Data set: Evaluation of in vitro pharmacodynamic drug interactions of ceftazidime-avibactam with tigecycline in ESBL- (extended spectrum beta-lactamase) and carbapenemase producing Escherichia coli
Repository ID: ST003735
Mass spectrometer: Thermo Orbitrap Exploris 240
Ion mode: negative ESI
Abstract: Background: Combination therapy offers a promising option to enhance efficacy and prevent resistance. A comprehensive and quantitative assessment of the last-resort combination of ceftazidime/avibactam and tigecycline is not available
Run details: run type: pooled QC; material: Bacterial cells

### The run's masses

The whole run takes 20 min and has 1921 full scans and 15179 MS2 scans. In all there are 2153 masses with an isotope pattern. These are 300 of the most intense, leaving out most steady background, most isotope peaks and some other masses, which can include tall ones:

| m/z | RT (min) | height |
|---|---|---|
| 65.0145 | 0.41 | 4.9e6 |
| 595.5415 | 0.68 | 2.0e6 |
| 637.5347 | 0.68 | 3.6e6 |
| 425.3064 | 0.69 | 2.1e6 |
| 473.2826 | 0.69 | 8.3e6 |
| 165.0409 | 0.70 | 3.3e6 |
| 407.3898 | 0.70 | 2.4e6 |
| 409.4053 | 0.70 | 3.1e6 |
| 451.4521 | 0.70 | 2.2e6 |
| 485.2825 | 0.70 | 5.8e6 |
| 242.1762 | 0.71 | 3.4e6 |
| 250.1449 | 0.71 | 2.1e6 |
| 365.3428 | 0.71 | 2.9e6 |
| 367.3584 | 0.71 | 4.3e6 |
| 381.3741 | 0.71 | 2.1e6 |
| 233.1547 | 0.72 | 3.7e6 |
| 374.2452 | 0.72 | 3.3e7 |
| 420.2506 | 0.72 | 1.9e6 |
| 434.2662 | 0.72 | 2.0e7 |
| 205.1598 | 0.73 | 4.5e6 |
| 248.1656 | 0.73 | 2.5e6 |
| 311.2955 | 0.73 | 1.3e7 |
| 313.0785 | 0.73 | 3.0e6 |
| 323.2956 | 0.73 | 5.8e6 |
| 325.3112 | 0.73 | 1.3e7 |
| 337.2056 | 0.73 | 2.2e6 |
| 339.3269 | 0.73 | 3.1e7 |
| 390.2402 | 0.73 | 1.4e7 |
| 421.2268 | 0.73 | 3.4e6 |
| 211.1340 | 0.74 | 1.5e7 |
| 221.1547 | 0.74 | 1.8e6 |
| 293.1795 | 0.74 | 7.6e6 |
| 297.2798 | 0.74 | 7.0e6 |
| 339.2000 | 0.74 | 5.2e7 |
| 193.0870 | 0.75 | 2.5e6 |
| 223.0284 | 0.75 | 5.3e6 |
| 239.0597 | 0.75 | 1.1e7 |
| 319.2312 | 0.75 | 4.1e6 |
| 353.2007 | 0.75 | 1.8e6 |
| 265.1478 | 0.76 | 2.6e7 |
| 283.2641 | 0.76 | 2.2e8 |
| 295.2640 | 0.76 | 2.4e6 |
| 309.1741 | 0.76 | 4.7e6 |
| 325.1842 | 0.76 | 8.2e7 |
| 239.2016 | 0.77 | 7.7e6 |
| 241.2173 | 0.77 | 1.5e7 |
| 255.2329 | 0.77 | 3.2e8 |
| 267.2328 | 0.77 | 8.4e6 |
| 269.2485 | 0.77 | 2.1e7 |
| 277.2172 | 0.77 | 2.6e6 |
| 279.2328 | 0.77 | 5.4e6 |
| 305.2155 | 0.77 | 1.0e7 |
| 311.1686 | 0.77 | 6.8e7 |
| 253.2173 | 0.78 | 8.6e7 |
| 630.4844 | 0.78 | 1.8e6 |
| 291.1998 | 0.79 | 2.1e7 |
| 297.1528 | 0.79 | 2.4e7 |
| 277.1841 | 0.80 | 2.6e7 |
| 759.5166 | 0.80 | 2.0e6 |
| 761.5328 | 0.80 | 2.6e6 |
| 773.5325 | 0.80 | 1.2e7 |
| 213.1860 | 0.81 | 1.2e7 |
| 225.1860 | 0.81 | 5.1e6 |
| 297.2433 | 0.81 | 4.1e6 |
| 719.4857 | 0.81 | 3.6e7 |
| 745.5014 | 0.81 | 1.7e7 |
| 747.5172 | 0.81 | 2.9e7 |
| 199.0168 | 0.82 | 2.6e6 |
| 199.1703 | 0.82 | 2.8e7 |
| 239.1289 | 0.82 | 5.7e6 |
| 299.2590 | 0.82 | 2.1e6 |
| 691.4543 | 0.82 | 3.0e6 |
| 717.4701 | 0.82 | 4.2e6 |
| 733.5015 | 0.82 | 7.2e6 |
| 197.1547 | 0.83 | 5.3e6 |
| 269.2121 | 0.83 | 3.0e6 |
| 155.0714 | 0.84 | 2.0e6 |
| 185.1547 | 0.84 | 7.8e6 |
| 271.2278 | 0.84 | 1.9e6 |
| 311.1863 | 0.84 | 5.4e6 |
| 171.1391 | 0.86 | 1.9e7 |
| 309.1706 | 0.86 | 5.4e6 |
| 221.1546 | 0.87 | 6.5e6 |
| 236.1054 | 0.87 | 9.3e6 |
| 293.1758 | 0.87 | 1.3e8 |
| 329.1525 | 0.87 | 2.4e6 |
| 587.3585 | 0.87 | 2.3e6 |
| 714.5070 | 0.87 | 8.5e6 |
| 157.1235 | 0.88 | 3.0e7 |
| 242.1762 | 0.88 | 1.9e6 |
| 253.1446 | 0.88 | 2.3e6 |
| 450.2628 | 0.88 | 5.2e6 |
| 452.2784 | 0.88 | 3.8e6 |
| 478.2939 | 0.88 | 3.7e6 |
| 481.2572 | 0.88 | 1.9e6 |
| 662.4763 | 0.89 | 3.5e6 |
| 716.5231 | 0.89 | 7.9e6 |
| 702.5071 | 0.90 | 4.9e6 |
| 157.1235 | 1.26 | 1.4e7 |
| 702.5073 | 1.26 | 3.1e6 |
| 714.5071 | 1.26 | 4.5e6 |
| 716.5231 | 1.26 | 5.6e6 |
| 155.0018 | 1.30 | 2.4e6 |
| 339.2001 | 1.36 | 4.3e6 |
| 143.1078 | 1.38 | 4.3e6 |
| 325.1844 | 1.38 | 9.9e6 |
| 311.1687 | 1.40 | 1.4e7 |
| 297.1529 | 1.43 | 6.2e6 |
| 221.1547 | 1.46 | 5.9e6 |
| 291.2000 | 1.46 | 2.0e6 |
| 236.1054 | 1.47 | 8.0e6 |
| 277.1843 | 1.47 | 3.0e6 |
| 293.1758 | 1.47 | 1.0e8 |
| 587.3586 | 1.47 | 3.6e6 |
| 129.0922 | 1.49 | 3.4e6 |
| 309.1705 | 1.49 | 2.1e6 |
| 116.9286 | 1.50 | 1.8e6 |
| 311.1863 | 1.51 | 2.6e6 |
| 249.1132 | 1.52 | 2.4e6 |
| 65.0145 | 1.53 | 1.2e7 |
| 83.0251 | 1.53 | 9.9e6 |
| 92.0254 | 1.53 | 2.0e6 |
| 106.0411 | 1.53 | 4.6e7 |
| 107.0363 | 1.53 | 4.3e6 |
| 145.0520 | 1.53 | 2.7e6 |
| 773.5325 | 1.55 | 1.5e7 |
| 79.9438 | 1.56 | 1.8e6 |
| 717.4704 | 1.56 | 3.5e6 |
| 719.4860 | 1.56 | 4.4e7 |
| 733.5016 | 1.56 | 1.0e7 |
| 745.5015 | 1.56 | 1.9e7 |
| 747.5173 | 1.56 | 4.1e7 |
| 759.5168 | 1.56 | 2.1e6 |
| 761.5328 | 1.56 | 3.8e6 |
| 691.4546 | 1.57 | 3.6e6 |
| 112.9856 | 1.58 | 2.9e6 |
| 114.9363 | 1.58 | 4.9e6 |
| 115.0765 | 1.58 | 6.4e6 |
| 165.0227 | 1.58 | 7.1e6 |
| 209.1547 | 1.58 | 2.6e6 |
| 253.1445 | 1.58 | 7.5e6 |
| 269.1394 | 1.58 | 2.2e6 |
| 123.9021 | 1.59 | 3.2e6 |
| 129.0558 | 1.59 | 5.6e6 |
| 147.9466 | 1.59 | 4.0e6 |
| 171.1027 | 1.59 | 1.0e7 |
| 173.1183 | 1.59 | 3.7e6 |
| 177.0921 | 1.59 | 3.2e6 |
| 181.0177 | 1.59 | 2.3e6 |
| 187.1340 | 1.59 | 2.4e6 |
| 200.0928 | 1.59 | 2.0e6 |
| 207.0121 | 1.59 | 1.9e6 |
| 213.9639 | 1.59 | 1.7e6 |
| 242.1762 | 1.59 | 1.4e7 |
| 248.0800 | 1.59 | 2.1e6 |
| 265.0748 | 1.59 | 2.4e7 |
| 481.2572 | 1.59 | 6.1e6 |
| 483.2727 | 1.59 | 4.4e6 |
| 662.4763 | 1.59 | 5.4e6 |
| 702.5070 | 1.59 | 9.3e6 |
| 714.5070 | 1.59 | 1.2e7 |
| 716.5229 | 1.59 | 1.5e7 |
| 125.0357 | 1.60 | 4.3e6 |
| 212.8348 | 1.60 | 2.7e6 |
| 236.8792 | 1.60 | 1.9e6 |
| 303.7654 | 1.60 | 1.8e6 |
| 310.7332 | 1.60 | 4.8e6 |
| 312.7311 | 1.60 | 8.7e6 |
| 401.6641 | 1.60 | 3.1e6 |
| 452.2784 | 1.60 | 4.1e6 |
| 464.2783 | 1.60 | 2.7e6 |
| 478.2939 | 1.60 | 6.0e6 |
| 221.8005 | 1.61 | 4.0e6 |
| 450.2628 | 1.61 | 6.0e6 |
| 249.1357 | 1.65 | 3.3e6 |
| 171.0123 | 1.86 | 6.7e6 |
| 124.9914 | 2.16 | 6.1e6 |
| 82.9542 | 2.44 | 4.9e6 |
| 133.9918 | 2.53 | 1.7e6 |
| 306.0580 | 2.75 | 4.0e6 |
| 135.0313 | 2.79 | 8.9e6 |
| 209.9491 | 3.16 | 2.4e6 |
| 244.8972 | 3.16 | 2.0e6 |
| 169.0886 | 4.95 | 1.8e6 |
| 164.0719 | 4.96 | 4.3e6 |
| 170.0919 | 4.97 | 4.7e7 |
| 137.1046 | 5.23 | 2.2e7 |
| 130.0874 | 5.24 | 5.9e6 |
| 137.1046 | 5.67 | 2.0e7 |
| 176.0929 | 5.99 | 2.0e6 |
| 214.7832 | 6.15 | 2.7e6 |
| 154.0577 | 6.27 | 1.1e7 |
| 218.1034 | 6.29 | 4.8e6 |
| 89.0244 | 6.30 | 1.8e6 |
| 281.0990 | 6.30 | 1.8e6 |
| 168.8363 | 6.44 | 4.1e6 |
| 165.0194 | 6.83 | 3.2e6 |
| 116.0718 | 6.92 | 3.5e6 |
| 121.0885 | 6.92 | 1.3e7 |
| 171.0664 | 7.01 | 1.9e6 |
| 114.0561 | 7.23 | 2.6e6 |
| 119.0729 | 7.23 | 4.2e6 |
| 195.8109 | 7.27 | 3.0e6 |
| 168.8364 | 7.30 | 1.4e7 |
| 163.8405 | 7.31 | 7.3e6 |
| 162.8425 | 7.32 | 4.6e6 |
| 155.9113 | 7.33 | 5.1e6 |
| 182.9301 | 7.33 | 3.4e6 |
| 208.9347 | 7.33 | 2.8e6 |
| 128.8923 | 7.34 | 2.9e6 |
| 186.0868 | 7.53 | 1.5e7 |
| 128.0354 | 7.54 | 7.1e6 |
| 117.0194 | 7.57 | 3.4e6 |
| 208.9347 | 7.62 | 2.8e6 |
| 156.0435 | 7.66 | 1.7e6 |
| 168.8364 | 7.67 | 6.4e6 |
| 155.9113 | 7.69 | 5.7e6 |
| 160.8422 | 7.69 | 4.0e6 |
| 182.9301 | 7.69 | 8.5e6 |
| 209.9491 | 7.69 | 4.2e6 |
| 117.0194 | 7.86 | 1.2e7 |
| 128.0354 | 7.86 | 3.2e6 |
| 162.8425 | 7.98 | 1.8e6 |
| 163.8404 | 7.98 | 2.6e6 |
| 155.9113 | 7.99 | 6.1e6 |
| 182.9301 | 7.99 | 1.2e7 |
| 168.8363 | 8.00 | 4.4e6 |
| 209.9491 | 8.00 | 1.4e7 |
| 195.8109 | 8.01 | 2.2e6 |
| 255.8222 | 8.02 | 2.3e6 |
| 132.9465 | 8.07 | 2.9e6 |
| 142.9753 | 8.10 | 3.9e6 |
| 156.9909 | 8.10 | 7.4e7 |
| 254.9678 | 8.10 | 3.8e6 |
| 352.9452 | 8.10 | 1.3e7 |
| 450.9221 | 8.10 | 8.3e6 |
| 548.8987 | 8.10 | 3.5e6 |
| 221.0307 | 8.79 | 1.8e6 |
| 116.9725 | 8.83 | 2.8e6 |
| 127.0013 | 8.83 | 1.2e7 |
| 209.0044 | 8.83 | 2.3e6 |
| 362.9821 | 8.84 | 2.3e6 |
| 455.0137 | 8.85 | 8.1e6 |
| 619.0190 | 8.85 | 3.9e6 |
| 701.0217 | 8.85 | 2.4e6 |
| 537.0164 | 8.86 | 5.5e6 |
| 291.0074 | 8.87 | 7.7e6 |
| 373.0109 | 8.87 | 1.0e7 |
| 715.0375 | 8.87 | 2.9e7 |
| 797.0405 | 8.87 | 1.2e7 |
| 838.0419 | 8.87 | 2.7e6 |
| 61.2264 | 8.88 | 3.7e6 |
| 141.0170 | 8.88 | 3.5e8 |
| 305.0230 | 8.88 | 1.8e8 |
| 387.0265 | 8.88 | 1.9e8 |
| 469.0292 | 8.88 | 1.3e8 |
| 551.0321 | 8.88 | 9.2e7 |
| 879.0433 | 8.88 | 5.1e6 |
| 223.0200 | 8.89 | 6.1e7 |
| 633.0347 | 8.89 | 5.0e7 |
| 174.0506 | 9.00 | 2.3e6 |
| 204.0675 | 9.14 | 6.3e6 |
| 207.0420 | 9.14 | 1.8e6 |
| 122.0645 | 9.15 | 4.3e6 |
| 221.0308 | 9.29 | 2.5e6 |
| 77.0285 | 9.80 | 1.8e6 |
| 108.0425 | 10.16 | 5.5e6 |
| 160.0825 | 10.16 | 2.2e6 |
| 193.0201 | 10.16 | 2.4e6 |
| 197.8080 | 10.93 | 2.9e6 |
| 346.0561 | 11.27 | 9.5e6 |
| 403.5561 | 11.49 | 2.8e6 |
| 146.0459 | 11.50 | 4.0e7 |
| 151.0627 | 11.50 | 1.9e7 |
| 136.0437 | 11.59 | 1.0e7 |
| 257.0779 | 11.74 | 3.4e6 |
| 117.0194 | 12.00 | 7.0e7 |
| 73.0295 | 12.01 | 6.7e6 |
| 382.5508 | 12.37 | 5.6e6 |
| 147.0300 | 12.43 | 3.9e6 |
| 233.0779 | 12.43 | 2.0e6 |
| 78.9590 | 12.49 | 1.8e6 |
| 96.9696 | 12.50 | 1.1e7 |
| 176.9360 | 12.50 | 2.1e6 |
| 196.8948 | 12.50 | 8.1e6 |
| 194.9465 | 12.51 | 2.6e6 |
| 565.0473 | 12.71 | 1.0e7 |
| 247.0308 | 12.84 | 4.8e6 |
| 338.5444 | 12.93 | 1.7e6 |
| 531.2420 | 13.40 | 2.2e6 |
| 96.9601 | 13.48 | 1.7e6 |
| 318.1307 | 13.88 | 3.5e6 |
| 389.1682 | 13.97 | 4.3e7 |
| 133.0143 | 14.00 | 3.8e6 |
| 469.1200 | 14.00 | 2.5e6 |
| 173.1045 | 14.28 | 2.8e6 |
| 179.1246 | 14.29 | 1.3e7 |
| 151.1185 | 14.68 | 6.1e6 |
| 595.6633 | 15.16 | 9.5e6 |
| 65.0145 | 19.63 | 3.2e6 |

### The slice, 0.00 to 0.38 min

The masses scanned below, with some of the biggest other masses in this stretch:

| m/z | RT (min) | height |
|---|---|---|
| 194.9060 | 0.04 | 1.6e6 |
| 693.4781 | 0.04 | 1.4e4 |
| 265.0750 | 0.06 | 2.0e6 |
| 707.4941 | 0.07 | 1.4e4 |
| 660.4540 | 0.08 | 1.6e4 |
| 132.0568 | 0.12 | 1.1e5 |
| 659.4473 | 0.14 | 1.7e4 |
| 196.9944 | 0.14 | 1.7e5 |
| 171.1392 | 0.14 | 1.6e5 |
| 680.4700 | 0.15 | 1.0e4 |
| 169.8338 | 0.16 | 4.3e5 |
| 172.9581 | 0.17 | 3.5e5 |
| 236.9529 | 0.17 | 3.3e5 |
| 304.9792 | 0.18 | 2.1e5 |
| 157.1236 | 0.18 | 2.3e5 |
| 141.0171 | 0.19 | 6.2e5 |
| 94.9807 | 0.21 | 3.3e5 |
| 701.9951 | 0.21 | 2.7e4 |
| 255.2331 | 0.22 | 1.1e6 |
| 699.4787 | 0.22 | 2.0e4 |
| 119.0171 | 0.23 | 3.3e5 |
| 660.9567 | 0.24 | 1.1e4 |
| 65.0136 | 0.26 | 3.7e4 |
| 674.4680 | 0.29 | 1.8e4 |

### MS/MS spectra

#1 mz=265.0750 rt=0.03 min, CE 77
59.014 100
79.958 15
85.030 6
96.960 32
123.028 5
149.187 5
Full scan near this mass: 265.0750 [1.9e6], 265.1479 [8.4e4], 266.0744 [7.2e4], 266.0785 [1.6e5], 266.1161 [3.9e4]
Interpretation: Tentative composition C10H17O6S-. A better scan would help confirm this. Estimated probability 0.79.
Peak assignments:
- 59.014 = C2H3O2-
- 85.030 = C4H5O2-
- 96.960 = HO4S-
- 123.028 = C7H7S-

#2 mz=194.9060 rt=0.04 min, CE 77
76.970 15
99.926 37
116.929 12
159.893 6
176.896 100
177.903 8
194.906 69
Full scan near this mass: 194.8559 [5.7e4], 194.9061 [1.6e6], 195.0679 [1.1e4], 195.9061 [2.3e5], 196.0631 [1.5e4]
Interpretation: Likely inorganic or metal-containing ion. Estimated probability 0.80.

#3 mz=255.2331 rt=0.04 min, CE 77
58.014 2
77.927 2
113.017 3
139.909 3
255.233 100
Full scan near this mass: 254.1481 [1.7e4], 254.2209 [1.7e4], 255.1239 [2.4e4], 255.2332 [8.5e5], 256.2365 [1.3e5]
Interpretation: Ion formula C16H31O2-; adduct and structure open.

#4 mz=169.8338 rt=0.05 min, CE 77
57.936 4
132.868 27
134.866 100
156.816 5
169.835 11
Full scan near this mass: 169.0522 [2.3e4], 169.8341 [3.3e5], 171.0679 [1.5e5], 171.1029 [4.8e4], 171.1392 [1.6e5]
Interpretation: Likely inorganic or metal-containing ion. Estimated probability 0.65.

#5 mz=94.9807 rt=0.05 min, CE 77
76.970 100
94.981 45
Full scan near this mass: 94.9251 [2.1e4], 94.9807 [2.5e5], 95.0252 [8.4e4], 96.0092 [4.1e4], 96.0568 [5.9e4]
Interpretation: Likely formula CH4O3S ([M-H]-, ion CH3O3S-). A better scan would help confirm this. Estimated probability 0.78.
Candidates for CH4O3S [M-H]-, with the chance of each:
- Methanesulfonic acid, CS(=O)(=O)O: 29%
- C=S(=O)(O)O: 4%
- none of these: 67%
Peak assignments:
- 76.970 = CHO2S- loss of H2O
- 94.981 = CH3O3S- precursor

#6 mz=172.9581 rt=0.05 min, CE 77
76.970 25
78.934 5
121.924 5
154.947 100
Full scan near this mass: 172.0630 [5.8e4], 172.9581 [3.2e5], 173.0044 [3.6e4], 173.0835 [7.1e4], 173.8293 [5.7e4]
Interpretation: Likely inorganic or metal-containing ion. Estimated probability 0.65.

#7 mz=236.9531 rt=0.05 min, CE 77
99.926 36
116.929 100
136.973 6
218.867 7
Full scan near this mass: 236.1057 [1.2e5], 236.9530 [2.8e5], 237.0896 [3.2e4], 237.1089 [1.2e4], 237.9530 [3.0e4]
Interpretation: Likely inorganic or metal-containing ion. A better scan would help confirm this. Estimated probability 0.78.

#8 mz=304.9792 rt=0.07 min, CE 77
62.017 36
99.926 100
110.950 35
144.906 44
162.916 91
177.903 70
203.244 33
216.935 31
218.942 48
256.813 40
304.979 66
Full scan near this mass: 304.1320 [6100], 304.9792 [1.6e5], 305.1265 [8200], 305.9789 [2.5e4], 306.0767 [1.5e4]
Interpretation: Likely inorganic or metal-containing ion. Estimated probability 0.80.

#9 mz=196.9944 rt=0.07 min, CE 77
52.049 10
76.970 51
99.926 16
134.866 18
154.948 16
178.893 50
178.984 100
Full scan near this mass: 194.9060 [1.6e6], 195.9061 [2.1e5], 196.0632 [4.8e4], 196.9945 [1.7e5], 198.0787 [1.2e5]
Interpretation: Likely inorganic or metal-containing ion. Estimated probability 0.80.

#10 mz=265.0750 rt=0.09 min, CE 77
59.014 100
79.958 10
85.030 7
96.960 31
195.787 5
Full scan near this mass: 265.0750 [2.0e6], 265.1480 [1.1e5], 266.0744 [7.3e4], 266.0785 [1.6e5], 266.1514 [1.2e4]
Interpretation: Tentative composition C10H17O6S-. A better scan would help confirm this. Estimated probability 0.87.
Peak assignments:
- 59.014 = C2H3O2-
- 85.030 = C4H5O2-
- 96.960 = HO4S-

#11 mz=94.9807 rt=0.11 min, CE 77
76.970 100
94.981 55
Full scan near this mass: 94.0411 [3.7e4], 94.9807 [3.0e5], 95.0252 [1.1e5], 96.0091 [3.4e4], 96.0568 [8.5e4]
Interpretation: Ion formula CH3O3S-; adduct and structure open. A better scan would help confirm this. Estimated probability 0.98.
Candidates for CH4O3S [M-H]-, with the chance of each:
- Methanesulfonic acid, CS(=O)(=O)O: 26%
- C=S(=O)(O)O: 4%
- hydroxymethanesulfinic acid, O=S(O)CO: 3%
- none of these: 67%
Peak assignments:
- 76.970 = CHO2S- loss of H2O
- 94.981 = CH3O3S- precursor

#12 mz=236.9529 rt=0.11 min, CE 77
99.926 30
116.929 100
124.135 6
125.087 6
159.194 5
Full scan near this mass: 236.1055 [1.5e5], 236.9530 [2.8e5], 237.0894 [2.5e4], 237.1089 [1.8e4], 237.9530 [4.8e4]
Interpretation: Likely inorganic or metal-containing ion. Estimated probability 0.65.

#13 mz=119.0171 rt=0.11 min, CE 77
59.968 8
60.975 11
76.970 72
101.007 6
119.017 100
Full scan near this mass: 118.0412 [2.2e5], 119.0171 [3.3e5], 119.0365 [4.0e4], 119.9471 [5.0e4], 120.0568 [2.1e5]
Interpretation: Tentative composition C4H7O2S-. Estimated probability 0.51. Class: Sulfonyls.
Peak assignments:
- 60.975 = CHOS- loss of C3H6O
- 76.970 = CHO2S- loss of C3H6
- 101.007 = C4H5OS- loss of H2O
- 119.017 = C4H7O2S- precursor

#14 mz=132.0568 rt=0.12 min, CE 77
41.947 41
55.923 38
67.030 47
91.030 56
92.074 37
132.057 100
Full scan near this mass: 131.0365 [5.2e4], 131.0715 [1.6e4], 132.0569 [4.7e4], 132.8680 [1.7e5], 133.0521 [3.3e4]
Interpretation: Likely formula C7H7N3 ([M-H]-, ion C7H6N3-).

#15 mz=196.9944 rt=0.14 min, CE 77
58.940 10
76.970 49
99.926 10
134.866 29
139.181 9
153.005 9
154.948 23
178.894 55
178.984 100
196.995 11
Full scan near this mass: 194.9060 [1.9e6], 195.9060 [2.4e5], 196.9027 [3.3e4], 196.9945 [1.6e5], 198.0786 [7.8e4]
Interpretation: Likely inorganic or metal-containing ion. Estimated probability 0.80. The spectrum may be mixed.

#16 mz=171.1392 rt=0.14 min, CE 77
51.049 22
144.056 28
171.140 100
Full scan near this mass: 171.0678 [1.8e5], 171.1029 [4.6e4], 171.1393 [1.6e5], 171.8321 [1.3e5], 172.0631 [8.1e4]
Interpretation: Ion formula C10H19O2-; adduct and structure open. A better scan would help confirm this. The spectrum may be mixed.

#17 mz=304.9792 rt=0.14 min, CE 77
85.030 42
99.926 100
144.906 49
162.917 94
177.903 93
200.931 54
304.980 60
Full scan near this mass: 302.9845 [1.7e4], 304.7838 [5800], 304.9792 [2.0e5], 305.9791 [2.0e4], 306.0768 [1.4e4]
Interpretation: Likely inorganic or metal-containing ion. Estimated probability 0.80.

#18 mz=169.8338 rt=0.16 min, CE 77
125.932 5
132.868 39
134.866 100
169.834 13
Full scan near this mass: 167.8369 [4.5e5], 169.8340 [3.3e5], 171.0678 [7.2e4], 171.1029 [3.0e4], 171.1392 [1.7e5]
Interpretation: Likely inorganic or metal-containing ion. A better scan would help confirm this. Estimated probability 0.78.

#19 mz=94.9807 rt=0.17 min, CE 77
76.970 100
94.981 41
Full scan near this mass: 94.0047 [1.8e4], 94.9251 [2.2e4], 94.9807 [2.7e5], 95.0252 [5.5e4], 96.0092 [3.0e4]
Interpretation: Likely formula CH4O3S ([M-H]-, ion CH3O3S-). A better scan would help confirm this. Estimated probability 0.77.
Candidates for CH4O3S [M-H]-, with the chance of each:
- Methanesulfonic acid, CS(=O)(=O)O: 29%
- C=S(=O)(O)O: 4%
- none of these: 67%
Peak assignments:
- 76.970 = CHO2S- loss of H2O
- 94.981 = CH3O3S- precursor

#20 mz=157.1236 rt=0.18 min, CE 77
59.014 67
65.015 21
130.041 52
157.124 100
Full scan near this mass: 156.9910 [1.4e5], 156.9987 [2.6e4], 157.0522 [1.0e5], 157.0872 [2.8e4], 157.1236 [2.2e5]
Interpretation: Likely formula C9H18O2 ([M-H]-, ion C9H17O2-). The spectrum may be mixed.

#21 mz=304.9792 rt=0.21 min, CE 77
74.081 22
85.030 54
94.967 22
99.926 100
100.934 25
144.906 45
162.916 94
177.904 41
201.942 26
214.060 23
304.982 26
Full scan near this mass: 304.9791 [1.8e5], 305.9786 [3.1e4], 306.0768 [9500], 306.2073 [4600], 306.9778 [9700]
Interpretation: Likely inorganic or metal-containing ion. Estimated probability 0.80.

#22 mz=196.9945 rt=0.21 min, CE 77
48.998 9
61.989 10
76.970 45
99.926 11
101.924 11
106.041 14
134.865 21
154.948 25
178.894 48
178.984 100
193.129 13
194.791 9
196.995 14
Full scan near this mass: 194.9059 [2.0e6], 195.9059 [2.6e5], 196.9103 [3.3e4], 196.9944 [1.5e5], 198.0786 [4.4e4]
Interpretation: Likely inorganic or metal-containing ion. Estimated probability 0.80. The spectrum may be mixed.

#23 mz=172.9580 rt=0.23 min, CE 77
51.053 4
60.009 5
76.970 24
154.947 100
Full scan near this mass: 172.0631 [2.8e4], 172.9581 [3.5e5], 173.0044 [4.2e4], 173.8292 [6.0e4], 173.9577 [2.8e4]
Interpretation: Ion formula C2H5O5S2-; adduct and structure open. A better scan would help confirm this. Estimated probability 0.91.
Peak assignments:
- 76.970 = CHO2S- loss of CH4O3S
- 154.947 = C2H3O4S2- loss of H2O

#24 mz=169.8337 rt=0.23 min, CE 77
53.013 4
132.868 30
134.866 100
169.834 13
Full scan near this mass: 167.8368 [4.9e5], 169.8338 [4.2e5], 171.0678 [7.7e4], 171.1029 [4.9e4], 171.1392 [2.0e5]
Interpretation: Likely inorganic or metal-containing ion. A better scan would help confirm this. Estimated probability 0.78.

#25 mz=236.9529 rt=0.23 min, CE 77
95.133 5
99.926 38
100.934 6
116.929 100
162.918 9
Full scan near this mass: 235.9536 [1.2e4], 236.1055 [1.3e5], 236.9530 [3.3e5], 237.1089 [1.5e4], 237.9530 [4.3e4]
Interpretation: Likely inorganic or metal-containing ion. A better scan would help confirm this. Estimated probability 0.78.

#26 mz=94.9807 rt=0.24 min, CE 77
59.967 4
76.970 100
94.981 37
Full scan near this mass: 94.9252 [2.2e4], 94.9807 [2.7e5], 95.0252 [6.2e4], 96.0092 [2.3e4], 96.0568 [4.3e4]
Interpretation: Likely formula CH4O3S ([M-H]-, ion CH3O3S-). A better scan would help confirm this. Estimated probability 0.77.
Candidates for CH4O3S [M-H]-, with the chance of each:
- Methanesulfonic acid, CS(=O)(=O)O: 29%
- C=S(=O)(O)O: 4%
- none of these: 67%
Peak assignments:
- 76.970 = CHO2S- loss of H2O
- 94.981 = CH3O3S- precursor

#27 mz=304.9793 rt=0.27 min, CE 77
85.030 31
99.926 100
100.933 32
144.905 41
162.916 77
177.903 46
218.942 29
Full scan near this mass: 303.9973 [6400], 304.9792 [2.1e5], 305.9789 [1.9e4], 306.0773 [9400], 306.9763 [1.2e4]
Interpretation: Likely inorganic or metal-containing ion. Estimated probability 0.80.

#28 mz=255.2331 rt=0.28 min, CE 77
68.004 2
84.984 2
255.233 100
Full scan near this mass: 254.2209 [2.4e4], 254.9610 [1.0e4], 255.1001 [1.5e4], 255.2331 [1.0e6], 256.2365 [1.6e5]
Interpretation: Ion formula C16H31O2-; adduct and structure open. A better scan would help confirm this.

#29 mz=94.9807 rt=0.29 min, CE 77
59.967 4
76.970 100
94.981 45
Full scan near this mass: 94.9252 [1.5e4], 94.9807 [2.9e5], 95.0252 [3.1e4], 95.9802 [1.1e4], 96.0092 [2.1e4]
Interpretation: Likely formula CH4O3S ([M-H]-, ion CH3O3S-). A better scan would help confirm this. Estimated probability 0.77.
Candidates for CH4O3S [M-H]-, with the chance of each:
- Methanesulfonic acid, CS(=O)(=O)O: 29%
- C=S(=O)(O)O: 4%
- none of these: 67%
Peak assignments:
- 76.970 = CHO2S- loss of H2O
- 94.981 = CH3O3S- precursor

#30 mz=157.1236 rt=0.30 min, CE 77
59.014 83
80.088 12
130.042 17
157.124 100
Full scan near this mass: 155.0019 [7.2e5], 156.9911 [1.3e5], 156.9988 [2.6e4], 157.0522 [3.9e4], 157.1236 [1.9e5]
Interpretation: Likely formula C9H18O2 ([M-H]-, ion C9H17O2-). Estimated probability 0.79. The spectrum may be mixed.
Candidates for C9H18O2 [M-H]-, with the chance of each:
- Heptyl acetate, CCCCCCCOC(C)=O: 28%
- none of these: 72%
Peak assignments:
- 59.014 = C2H3O2- loss of C7H14
- 157.124 = C9H17O2- precursor

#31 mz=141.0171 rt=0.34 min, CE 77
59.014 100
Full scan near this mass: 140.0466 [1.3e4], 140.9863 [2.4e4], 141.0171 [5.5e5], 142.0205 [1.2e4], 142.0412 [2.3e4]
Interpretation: Likely salt cluster ion: C4H6O4Na-. A better scan would help confirm this. Estimated probability 0.95.

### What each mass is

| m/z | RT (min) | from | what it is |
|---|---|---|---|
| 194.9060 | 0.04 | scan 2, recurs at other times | probably an inorganic or metal-containing ion (perhaps background, or a peak's tail) |
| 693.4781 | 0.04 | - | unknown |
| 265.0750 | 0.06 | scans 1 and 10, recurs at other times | tentatively C10H17O6S- (perhaps background, or a peak's tail) |
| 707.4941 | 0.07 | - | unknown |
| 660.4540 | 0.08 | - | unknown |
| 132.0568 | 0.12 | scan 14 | probably C7H7N3 [M-H]- |
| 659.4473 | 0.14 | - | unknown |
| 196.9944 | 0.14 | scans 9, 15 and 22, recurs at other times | probably an inorganic or metal-containing ion (perhaps background, or a peak's tail) |
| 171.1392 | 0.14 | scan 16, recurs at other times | probably C10H19O2- (the spectrum may be mixed) (perhaps background, or a peak's tail) |
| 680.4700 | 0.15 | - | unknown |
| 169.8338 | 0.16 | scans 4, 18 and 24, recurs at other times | probably an inorganic or metal-containing ion (perhaps background, or a peak's tail) |
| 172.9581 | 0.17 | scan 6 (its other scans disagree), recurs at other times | probably an inorganic or metal-containing ion (perhaps background, or a peak's tail) |
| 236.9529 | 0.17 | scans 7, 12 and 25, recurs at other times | probably an inorganic or metal-containing ion (perhaps background, or a peak's tail) |
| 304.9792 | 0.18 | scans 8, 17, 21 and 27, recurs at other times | probably an inorganic or metal-containing ion (perhaps background, or a peak's tail) |
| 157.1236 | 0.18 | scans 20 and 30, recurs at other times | probably C9H18O2 [M-H]- (the spectrum may be mixed) (perhaps background, or a peak's tail) |
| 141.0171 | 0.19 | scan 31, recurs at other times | probably a salt cluster ion (perhaps background, or a peak's tail) |
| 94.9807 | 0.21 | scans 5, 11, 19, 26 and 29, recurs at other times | probably CH4O3S [M-H]- (perhaps background, or a peak's tail) |
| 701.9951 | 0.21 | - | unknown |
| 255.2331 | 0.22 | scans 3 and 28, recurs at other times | probably C16H31O2- (perhaps background, or a peak's tail) |
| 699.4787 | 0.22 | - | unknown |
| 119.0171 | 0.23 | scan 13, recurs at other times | tentatively C4H7O2S- (perhaps background, or a peak's tail) |
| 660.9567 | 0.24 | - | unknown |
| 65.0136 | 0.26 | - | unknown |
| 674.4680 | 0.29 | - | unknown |